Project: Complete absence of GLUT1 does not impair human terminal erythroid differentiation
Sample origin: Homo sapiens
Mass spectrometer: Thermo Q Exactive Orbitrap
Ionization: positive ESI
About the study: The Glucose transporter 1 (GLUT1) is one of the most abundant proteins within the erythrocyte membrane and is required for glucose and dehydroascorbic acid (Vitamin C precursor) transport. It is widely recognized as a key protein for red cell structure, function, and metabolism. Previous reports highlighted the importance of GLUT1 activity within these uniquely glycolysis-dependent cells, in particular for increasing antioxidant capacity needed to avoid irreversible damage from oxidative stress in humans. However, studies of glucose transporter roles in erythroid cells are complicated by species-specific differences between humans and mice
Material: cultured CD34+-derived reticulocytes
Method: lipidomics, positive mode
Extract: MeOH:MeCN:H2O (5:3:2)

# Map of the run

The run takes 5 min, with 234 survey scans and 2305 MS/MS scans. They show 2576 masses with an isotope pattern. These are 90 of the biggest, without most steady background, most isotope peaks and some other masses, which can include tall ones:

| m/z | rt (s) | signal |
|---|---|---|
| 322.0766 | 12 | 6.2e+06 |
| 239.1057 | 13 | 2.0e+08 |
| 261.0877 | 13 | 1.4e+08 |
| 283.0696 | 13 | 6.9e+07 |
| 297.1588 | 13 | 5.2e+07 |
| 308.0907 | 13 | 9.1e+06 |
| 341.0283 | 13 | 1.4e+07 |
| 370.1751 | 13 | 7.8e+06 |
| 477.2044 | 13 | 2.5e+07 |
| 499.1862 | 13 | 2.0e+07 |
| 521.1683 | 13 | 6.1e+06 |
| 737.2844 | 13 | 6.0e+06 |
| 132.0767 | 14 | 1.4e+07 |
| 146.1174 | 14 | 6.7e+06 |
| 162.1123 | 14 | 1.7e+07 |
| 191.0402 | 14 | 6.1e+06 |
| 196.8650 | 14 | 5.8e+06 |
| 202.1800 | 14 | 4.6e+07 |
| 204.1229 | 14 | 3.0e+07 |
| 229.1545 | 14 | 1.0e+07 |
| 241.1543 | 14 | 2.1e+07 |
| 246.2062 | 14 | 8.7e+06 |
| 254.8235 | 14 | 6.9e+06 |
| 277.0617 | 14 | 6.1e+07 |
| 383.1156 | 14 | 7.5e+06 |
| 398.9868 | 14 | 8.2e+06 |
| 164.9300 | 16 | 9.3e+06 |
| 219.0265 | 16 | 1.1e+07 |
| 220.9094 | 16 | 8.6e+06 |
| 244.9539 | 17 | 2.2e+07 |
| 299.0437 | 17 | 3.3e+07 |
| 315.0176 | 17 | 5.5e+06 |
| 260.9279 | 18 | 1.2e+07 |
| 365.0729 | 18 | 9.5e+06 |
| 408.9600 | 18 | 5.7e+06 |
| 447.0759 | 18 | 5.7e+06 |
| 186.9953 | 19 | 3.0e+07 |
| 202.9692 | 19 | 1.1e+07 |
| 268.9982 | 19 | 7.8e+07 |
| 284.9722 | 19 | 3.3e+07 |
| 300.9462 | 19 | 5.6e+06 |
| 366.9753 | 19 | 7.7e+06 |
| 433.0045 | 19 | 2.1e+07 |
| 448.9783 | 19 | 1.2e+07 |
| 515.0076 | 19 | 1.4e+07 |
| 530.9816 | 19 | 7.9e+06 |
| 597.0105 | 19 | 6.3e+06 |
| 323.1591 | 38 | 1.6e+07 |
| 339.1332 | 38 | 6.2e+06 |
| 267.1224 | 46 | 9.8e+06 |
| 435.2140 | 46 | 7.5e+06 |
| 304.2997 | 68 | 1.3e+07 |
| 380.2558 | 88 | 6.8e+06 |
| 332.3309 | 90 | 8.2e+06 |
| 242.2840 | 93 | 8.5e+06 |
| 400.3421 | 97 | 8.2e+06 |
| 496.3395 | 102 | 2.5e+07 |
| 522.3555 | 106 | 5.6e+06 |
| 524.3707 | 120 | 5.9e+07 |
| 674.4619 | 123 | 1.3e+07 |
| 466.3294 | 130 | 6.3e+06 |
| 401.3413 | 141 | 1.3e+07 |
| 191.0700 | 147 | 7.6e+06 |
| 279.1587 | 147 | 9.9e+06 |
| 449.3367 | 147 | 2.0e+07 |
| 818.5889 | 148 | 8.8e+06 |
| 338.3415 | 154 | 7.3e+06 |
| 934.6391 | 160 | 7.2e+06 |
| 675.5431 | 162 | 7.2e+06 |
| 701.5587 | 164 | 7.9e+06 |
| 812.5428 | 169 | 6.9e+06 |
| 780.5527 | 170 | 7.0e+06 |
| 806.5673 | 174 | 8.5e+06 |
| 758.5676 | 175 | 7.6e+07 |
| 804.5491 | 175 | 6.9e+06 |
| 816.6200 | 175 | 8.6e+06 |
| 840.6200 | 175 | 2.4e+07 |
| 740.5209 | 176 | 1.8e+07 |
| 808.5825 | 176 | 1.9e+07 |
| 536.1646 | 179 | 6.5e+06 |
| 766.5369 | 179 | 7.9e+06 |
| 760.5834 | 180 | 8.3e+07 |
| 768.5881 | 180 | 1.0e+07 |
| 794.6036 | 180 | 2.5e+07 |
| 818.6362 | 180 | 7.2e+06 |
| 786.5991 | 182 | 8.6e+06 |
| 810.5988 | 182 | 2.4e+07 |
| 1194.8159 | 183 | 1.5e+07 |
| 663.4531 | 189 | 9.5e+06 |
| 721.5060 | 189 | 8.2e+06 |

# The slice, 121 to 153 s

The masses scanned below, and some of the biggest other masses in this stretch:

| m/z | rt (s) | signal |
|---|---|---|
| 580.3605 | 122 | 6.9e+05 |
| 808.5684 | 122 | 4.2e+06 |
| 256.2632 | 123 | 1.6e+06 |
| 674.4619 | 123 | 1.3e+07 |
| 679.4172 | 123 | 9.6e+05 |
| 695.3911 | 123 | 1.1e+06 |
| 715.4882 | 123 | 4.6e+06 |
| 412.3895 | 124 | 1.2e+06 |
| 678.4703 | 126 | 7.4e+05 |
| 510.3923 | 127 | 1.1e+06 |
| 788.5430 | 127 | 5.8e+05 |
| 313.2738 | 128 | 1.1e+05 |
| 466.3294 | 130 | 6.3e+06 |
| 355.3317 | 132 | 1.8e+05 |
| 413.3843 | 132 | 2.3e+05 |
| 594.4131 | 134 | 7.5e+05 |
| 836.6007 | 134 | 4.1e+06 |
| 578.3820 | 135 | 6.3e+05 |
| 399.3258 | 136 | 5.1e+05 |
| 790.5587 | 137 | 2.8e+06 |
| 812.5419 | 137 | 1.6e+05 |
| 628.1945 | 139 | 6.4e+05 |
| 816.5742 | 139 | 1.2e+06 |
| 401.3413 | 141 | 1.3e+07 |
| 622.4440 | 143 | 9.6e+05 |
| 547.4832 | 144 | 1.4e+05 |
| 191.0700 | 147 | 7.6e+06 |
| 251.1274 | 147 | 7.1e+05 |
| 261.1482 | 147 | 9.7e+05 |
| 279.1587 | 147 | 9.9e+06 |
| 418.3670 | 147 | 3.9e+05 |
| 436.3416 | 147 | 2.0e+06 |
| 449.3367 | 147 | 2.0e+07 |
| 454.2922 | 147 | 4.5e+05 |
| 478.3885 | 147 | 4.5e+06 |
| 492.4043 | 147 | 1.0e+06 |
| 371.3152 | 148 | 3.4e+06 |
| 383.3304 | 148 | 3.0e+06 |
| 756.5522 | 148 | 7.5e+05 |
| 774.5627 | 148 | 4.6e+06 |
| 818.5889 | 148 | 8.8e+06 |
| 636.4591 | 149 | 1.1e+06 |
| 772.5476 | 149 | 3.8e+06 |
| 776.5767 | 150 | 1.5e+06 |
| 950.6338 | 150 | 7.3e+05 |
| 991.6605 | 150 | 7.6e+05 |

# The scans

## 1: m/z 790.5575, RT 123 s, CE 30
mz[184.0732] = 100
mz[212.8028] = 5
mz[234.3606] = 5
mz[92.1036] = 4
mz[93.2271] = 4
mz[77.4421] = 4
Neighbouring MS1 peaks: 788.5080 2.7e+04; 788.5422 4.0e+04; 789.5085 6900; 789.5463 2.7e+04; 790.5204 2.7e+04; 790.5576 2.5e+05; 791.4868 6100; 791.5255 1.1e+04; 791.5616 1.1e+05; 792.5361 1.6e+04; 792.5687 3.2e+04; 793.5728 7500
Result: Probably PC 34:2;O2, C42H80NO10P, as [M+H]+.
Peak assignments: 184.0732 = C5H15NO4P+

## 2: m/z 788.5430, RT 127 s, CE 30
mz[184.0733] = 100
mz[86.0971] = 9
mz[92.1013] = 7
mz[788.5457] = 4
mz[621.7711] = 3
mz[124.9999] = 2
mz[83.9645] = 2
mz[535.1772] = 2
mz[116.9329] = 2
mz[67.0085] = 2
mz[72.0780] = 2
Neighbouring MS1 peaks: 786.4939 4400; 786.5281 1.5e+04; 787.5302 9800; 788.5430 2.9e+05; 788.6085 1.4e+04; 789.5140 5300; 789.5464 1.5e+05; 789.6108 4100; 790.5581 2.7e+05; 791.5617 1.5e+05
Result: Probably PS 36:2, C42H78NO10P, as [M+H]+.
Peak assignments: 86.0971 = C5H12N+; 184.0733 = C5H15NO4P+; 788.5457 = C42H79NO10P+ precursor

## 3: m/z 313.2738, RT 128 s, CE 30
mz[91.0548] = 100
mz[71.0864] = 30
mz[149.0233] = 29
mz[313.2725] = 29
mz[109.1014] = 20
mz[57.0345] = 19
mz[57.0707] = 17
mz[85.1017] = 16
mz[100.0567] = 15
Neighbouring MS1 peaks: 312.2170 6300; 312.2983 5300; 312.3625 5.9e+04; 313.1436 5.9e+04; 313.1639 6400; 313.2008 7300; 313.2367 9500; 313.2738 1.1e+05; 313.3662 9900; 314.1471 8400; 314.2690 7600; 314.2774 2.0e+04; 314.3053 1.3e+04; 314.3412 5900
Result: The ion is C19H37O3+.
Peak assignments: 57.0345 = C3H5O+; 57.0707 = C4H9+; 71.0864 = C5H11+; 85.1017 = C6H13+; 91.0548 = C7H7+; 109.1014 = C8H13+; 313.2725 = C19H37O3+ precursor

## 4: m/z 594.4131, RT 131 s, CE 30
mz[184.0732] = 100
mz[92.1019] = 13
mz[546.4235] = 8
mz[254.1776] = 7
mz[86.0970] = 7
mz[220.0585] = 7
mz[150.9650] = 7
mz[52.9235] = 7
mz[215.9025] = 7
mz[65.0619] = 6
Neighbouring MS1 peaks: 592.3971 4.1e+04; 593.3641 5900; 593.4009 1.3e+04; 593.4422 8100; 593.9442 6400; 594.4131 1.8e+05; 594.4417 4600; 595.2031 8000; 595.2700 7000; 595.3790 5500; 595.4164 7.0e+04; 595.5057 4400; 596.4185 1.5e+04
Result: C30H61NO8P+; most likely C30H60NO8P as [M+H]+. No structure assigned. Class: Glycerophospholipids. This scan alone may not settle the call.
Peak assignments: 86.0970 = C5H12N+; 184.0732 = C5H15NO4P+; 220.0585 = C4H15NO7P+

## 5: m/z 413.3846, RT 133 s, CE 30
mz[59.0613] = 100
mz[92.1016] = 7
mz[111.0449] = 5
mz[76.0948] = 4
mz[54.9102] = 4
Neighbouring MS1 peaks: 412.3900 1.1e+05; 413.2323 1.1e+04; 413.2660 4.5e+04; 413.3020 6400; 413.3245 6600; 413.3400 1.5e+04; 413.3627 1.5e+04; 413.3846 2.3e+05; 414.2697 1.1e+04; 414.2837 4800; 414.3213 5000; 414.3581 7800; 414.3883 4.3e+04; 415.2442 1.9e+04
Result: Tentative formulas, best first: C23H49N4O2+, score 0.47. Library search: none.

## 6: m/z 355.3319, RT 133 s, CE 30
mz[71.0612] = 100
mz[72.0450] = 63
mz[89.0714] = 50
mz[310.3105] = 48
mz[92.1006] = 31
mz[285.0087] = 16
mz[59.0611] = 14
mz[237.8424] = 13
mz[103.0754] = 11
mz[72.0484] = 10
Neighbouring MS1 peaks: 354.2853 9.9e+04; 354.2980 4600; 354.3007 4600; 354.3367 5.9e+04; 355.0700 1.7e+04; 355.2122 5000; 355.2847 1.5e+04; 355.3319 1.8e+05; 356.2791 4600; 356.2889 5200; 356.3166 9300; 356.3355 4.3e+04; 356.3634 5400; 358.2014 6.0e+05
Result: C21H43N2O2+; most likely C21H42N2O2 as [M+H]+. No structure assigned.
Peak assignments: 59.0611 = C2H7N2+; 71.0612 = C3H7N2+; 72.0450 = C3H6NO+; 89.0714 = C3H9N2O+; 103.0754 = C5H11O2+; 310.3105 = C20H40NO+ (loss of CH3NO)

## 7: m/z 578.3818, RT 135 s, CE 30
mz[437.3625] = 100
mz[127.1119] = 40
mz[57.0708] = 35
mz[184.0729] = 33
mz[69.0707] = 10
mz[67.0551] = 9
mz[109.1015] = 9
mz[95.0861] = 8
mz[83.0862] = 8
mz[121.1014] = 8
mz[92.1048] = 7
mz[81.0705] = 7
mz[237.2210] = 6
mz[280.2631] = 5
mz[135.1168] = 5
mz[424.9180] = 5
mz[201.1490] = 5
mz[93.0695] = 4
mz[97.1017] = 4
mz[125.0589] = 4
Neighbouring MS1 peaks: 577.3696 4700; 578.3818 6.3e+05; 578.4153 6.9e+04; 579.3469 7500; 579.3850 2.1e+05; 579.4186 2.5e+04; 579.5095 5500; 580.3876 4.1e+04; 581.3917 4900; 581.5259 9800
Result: The ion is C29H57NO8P+. Class: Glycerophospholipids.
Peak assignments: 57.0708 = C4H9+; 67.0551 = C5H7+; 69.0707 = C5H9+; 81.0705 = C6H9+; 83.0862 = C6H11+; 93.0695 = C7H9+; 95.0861 = C7H11+; 97.1017 = C7H13+; 109.1015 = C8H13+; 121.1014 = C9H13+; 127.1119 = C8H15O+; 135.1168 = C10H15+; 201.1490 = C11H21O3+; 237.2210 = C16H29O+; 280.2631 = C18H34NO+; 437.3625 = C27H49O4+

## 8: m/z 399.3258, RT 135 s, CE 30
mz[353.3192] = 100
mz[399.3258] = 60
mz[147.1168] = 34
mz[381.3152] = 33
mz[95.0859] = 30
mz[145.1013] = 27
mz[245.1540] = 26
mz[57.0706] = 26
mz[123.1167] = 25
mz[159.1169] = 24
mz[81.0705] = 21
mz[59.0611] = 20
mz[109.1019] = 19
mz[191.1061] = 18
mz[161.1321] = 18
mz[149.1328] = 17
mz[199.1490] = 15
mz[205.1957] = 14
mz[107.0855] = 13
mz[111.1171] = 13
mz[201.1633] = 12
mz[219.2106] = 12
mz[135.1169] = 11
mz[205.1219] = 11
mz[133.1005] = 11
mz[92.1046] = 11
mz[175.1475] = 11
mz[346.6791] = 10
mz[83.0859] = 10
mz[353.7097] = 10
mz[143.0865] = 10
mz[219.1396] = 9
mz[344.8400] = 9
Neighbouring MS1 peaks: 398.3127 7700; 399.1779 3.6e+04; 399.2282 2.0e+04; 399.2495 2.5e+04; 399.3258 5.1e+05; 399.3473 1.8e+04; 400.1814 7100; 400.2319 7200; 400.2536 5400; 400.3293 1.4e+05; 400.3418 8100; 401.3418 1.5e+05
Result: The ion is C27H43O2+.
Peak assignments: 57.0706 = C4H9+; 81.0705 = C6H9+; 83.0859 = C6H11+; 95.0859 = C7H11+; 107.0855 = C8H11+; 109.1019 = C8H13+; 111.1171 = C8H15+; 123.1167 = C9H15+; 135.1169 = C10H15+; 143.0865 = C11H11+; 145.1013 = C11H13+; 147.1168 = C11H15+; 149.1328 = C11H17+; 159.1169 = C12H15+; 161.1321 = C12H17+; 199.1490 = C15H19+; 205.1219 = C13H17O2+; 205.1957 = C15H25+; 219.1396 = C14H19O2+; 219.2106 = C16H27+; 245.1540 = C16H21O2+; 381.3152 = C27H41O+ (loss of H2O); 399.3258 = C27H43O2+ precursor

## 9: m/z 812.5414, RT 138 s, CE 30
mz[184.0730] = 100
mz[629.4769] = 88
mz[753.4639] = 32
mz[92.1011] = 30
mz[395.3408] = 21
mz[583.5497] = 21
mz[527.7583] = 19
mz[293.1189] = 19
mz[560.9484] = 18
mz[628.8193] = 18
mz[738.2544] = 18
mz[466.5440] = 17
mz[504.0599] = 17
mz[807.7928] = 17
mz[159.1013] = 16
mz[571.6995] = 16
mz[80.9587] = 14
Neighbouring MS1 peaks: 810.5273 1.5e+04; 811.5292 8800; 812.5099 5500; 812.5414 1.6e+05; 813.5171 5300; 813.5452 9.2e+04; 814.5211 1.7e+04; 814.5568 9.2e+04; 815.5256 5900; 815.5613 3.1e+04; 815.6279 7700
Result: This mass peaks at the same time as that of scan 1, and together they fit one molecule, C42H80NO10P, as [M+H]+ there and [M+Na]+ here. That would make the ion C42H80NNaO10P+.
Peak assignments: 159.1013 = C8H15O3+; 293.1189 = C19H17O3+

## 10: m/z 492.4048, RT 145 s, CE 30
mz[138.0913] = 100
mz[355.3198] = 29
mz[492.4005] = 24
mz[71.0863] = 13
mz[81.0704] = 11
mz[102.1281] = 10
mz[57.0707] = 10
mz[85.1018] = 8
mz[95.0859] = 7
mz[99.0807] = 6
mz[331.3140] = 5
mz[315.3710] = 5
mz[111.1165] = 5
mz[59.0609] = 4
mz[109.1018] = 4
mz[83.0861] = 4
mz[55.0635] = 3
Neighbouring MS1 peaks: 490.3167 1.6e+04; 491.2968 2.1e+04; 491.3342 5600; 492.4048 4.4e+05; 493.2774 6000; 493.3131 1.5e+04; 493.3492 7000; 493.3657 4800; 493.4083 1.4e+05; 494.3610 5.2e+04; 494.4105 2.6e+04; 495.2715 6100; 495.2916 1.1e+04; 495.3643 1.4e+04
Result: Tentative composition C30H54NO4+.
Peak assignments: 57.0707 = C4H9+; 71.0863 = C5H11+; 81.0704 = C6H9+; 85.1018 = C6H13+; 95.0859 = C7H11+; 99.0807 = C6H11O+; 102.1281 = C6H16N+; 109.1018 = C8H13+; 111.1165 = C8H15+; 138.0913 = C8H12NO+; 492.4005 = C30H54NO4+ precursor

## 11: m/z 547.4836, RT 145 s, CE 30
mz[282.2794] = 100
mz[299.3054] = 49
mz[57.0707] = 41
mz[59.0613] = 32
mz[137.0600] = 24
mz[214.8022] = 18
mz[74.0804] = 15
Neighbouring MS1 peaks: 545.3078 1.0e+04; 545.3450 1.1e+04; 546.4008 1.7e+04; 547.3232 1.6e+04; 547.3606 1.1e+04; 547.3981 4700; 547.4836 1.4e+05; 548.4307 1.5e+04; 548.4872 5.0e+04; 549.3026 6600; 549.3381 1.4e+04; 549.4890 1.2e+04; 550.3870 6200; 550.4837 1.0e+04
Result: Ion C34H63N2O3+; neutral C34H62N2O3, RDBE 5; structure open.
Peak assignments: 57.0707 = C4H9+; 59.0613 = C2H7N2+; 137.0600 = C8H9O2+; 282.2794 = C18H36NO+; 299.3054 = C18H39N2O+

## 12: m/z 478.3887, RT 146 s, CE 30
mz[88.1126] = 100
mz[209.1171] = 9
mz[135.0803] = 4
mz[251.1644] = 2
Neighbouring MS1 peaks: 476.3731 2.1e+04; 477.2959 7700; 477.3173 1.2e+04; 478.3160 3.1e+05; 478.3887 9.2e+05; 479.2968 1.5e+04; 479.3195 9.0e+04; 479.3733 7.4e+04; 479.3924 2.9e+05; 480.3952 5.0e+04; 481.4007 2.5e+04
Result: The ion is C29H52NO4+. Class: Steroids and steroid derivatives.
Peak assignments: 88.1126 = C5H14N+; 209.1171 = C12H17O3+

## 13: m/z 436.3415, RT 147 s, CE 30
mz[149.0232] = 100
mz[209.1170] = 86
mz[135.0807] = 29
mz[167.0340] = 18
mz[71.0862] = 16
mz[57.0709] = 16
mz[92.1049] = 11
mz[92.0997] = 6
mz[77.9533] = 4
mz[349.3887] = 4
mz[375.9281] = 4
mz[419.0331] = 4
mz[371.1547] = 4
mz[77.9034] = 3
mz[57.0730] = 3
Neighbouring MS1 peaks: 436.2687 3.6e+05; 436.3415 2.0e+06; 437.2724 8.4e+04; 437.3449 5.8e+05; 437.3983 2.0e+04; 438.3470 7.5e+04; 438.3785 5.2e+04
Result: The ion is C26H46NO4+.
Peak assignments: 57.0709 = C4H9+; 71.0862 = C5H11+; 135.0807 = C9H11O+; 149.0232 = C8H5O3+; 167.0340 = C8H7O4+; 209.1170 = C12H17O3+
Possible structures for C26H42O4 [M+NH4]+ (probability): 4% bis(3,5,5-trimethylhexyl) benzene-1,4-dicarboxylate, CC(CCOC(=O)c1ccc(C(=O)OCCC(C)CC(C)(C)C)cc1)CC(C)(C)C; 4% bis(2-ethylheptyl) benzene-1,2-dicarboxylate, CCCCCC(CC)COC(=O)c1ccccc1C(=O)OCC(CC)CCCCC; 3% Octyl decyl phthalate, CCCCCCCCCCOC(=O)c1ccccc1C(=O)OCCCCCCCC; 89% other

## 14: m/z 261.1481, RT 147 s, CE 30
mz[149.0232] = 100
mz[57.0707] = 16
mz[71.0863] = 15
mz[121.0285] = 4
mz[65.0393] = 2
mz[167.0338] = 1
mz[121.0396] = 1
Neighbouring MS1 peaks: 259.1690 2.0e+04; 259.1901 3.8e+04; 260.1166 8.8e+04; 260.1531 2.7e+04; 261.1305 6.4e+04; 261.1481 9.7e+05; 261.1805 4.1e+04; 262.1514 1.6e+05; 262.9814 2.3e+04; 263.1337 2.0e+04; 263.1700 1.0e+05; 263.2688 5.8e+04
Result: The ion is C16H21O3+. Class: Benzene and substituted derivatives.
Peak assignments: 57.0707 = C4H9+; 71.0863 = C5H11+; 149.0232 = C8H5O3+

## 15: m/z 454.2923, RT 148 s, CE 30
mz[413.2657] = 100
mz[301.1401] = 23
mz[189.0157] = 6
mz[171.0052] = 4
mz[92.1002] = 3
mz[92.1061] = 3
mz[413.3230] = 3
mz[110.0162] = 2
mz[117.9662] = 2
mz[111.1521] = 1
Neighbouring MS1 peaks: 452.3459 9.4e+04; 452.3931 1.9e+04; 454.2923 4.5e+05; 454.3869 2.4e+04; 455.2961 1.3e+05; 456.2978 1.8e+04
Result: The ion is C26H41NNaO4+. Another ion of the same compound would help confirm this.
Peak assignments: 189.0157 = C8H6NaO4+; 413.2657 = C24H38NaO4+ (loss of C2H3N)

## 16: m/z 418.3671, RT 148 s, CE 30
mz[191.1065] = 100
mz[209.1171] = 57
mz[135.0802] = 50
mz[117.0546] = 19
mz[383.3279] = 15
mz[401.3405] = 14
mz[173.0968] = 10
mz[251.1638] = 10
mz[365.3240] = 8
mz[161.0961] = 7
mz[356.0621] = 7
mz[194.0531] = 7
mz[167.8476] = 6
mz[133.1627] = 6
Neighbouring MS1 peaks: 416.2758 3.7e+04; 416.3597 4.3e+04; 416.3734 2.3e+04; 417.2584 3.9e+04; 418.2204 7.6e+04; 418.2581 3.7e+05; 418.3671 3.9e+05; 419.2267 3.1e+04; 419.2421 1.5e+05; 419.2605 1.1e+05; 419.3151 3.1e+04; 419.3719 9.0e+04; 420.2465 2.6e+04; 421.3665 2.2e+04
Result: The ion is C27H48NO2+. Another ion of the same compound would help confirm this.
Peak assignments: 135.0802 = C9H11O+; 161.0961 = C11H13O+; 173.0968 = C12H13O+; 191.1065 = C12H15O2+

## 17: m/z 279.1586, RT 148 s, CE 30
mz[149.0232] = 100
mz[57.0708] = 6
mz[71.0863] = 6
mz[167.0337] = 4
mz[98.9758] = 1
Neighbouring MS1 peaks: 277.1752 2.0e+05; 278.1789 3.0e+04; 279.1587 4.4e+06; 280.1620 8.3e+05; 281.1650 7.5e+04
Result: [M+H]+ of C16H22O4; best candidate, uncertain: MEHP, CCCCC(CC)COC(=O)c1ccccc1C(=O)O. Class: Benzene and substituted derivatives.
Peak assignments: 57.0708 = C4H9+; 71.0863 = C5H11+; 149.0232 = C8H5O3+; 167.0337 = C8H7O4+
Possible structures for C16H22O4 [M+H]+ (probability): 58% MEHP, CCCCC(CC)COC(=O)c1ccccc1C(=O)O; 4% Octyl hydrogen phthalate, CCCCCCCCOC(=O)c1ccccc1C(=O)O; 38% other

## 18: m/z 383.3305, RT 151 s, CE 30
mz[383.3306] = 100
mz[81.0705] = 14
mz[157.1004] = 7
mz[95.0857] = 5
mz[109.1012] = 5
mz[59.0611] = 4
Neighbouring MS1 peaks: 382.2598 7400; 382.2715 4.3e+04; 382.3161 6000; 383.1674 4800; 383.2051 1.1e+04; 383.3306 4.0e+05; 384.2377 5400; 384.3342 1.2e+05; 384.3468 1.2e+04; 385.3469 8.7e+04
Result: The ion is C27H43O+. Class: Steroids and steroid derivatives.
Peak assignments: 81.0705 = C6H9+; 95.0857 = C7H11+; 109.1012 = C8H13+; 383.3306 = C27H43O+ precursor
Possible structures (probability): 37% 3,5-cholestadien-7-one, CC(C)CCCC(C)C1CCC2C3C(=O)C=C4C=CCCC4(C)C3CCC12C as [M+H]+; 14% 7-Oxocholesterol, CC(C)CCCC(C)C1CCC2C3C(=O)C=C4CC(O)CCC4(C)C3CCC12C as [M+H-H2O]+; 6% CC(C)CCCC(C)C1CCC2C3C(C=O)=C4C=CCCC4(C)C3CCC12C as [M+H]+; 3% CC(C)CCCC(C)C1CCC2C3=CC=C4CC(=O)CCC4(C)C3CCC21C as [M+H]+; 40% other

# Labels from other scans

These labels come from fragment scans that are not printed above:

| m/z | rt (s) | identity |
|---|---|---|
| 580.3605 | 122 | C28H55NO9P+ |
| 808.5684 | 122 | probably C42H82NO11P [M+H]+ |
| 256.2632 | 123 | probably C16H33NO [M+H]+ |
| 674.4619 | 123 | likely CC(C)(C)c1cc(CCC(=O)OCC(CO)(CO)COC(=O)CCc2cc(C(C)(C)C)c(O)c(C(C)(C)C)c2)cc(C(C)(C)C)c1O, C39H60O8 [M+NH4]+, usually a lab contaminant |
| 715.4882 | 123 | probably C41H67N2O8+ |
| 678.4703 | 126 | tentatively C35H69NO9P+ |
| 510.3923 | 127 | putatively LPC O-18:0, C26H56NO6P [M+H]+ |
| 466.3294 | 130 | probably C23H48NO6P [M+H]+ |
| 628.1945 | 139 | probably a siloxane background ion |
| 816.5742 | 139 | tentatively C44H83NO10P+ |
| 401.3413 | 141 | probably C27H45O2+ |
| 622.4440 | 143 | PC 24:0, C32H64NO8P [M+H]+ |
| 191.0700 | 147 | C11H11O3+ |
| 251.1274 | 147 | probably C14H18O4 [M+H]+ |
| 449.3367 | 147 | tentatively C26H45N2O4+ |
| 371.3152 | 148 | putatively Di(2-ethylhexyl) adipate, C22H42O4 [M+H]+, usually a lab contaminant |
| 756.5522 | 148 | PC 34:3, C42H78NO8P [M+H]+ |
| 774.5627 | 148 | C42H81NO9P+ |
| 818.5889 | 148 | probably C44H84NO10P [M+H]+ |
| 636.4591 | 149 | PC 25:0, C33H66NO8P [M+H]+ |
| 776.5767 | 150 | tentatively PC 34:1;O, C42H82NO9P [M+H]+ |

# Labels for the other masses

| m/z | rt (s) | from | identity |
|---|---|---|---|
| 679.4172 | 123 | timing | probably [M+Na]+ of the molecule that gives 674.4619 (C39H60O8), usually a lab contaminant |
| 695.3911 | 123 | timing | probably [M+K]+ of the molecule that gives 674.4619 (C39H60O8), usually a lab contaminant |
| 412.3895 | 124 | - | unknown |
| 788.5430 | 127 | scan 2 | likely PS 36:2, C42H78NO10P [M+H]+ |
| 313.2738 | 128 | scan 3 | C19H37O3+ |
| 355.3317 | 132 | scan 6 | probably C21H42N2O2 [M+H]+ |
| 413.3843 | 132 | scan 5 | unknown |
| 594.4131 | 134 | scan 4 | probably C30H60NO8P [M+H]+ |
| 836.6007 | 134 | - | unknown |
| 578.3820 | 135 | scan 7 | C29H57NO8P+ |
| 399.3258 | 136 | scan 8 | C27H43O2+ |
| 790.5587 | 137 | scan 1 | likely PC 34:2;O2, C42H80NO10P [M+H]+ |
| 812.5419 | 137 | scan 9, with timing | probably [M+Na]+ of the molecule that gives 790.5587 (likely PC 34:2;O2) |
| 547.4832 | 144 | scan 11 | C34H63N2O3+ |
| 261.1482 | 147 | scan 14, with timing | probably [M+H-H2O]+ of the molecule that gives 279.1587 (tentatively MEHP), usually a lab contaminant |
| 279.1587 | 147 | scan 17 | tentatively MEHP, C16H22O4 [M+H]+, usually a lab contaminant |
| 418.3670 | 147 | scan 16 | probably C27H48NO2+ |
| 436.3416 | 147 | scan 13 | C26H46NO4+ |
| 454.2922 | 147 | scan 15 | probably C26H41NNaO4+ |
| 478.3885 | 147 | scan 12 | C29H52NO4+ |
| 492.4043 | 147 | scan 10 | tentatively C30H54NO4+ |
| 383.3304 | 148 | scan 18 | C27H43O+ |
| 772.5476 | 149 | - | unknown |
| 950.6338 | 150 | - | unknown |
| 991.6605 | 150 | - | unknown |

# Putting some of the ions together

- At 123 s, 3 masses probably come from one molecule, likely CC(C)(C)c1cc(CCC(=O)OCC(CO)(CO)COC(=O)CCc2cc(C(C)(C)C)c(O)c(C(C)(C)C)c2)cc(C(C)(C)C)c1O (C39H60O8), usually a lab contaminant: 674.4619 [M+NH4]+, 679.4172 [M+Na]+ and 695.3911 [M+K]+.
- At 137 s, 2 masses probably come from one molecule, likely PC 34:2;O2 (C42H80NO10P): 790.5587 [M+H]+ and 812.5419 [M+Na]+.
- At 147 s, 2 masses probably come from one molecule, tentatively MEHP (C16H22O4), usually a lab contaminant: 279.1587 [M+H]+ and 261.1482 [M+H-H2O]+.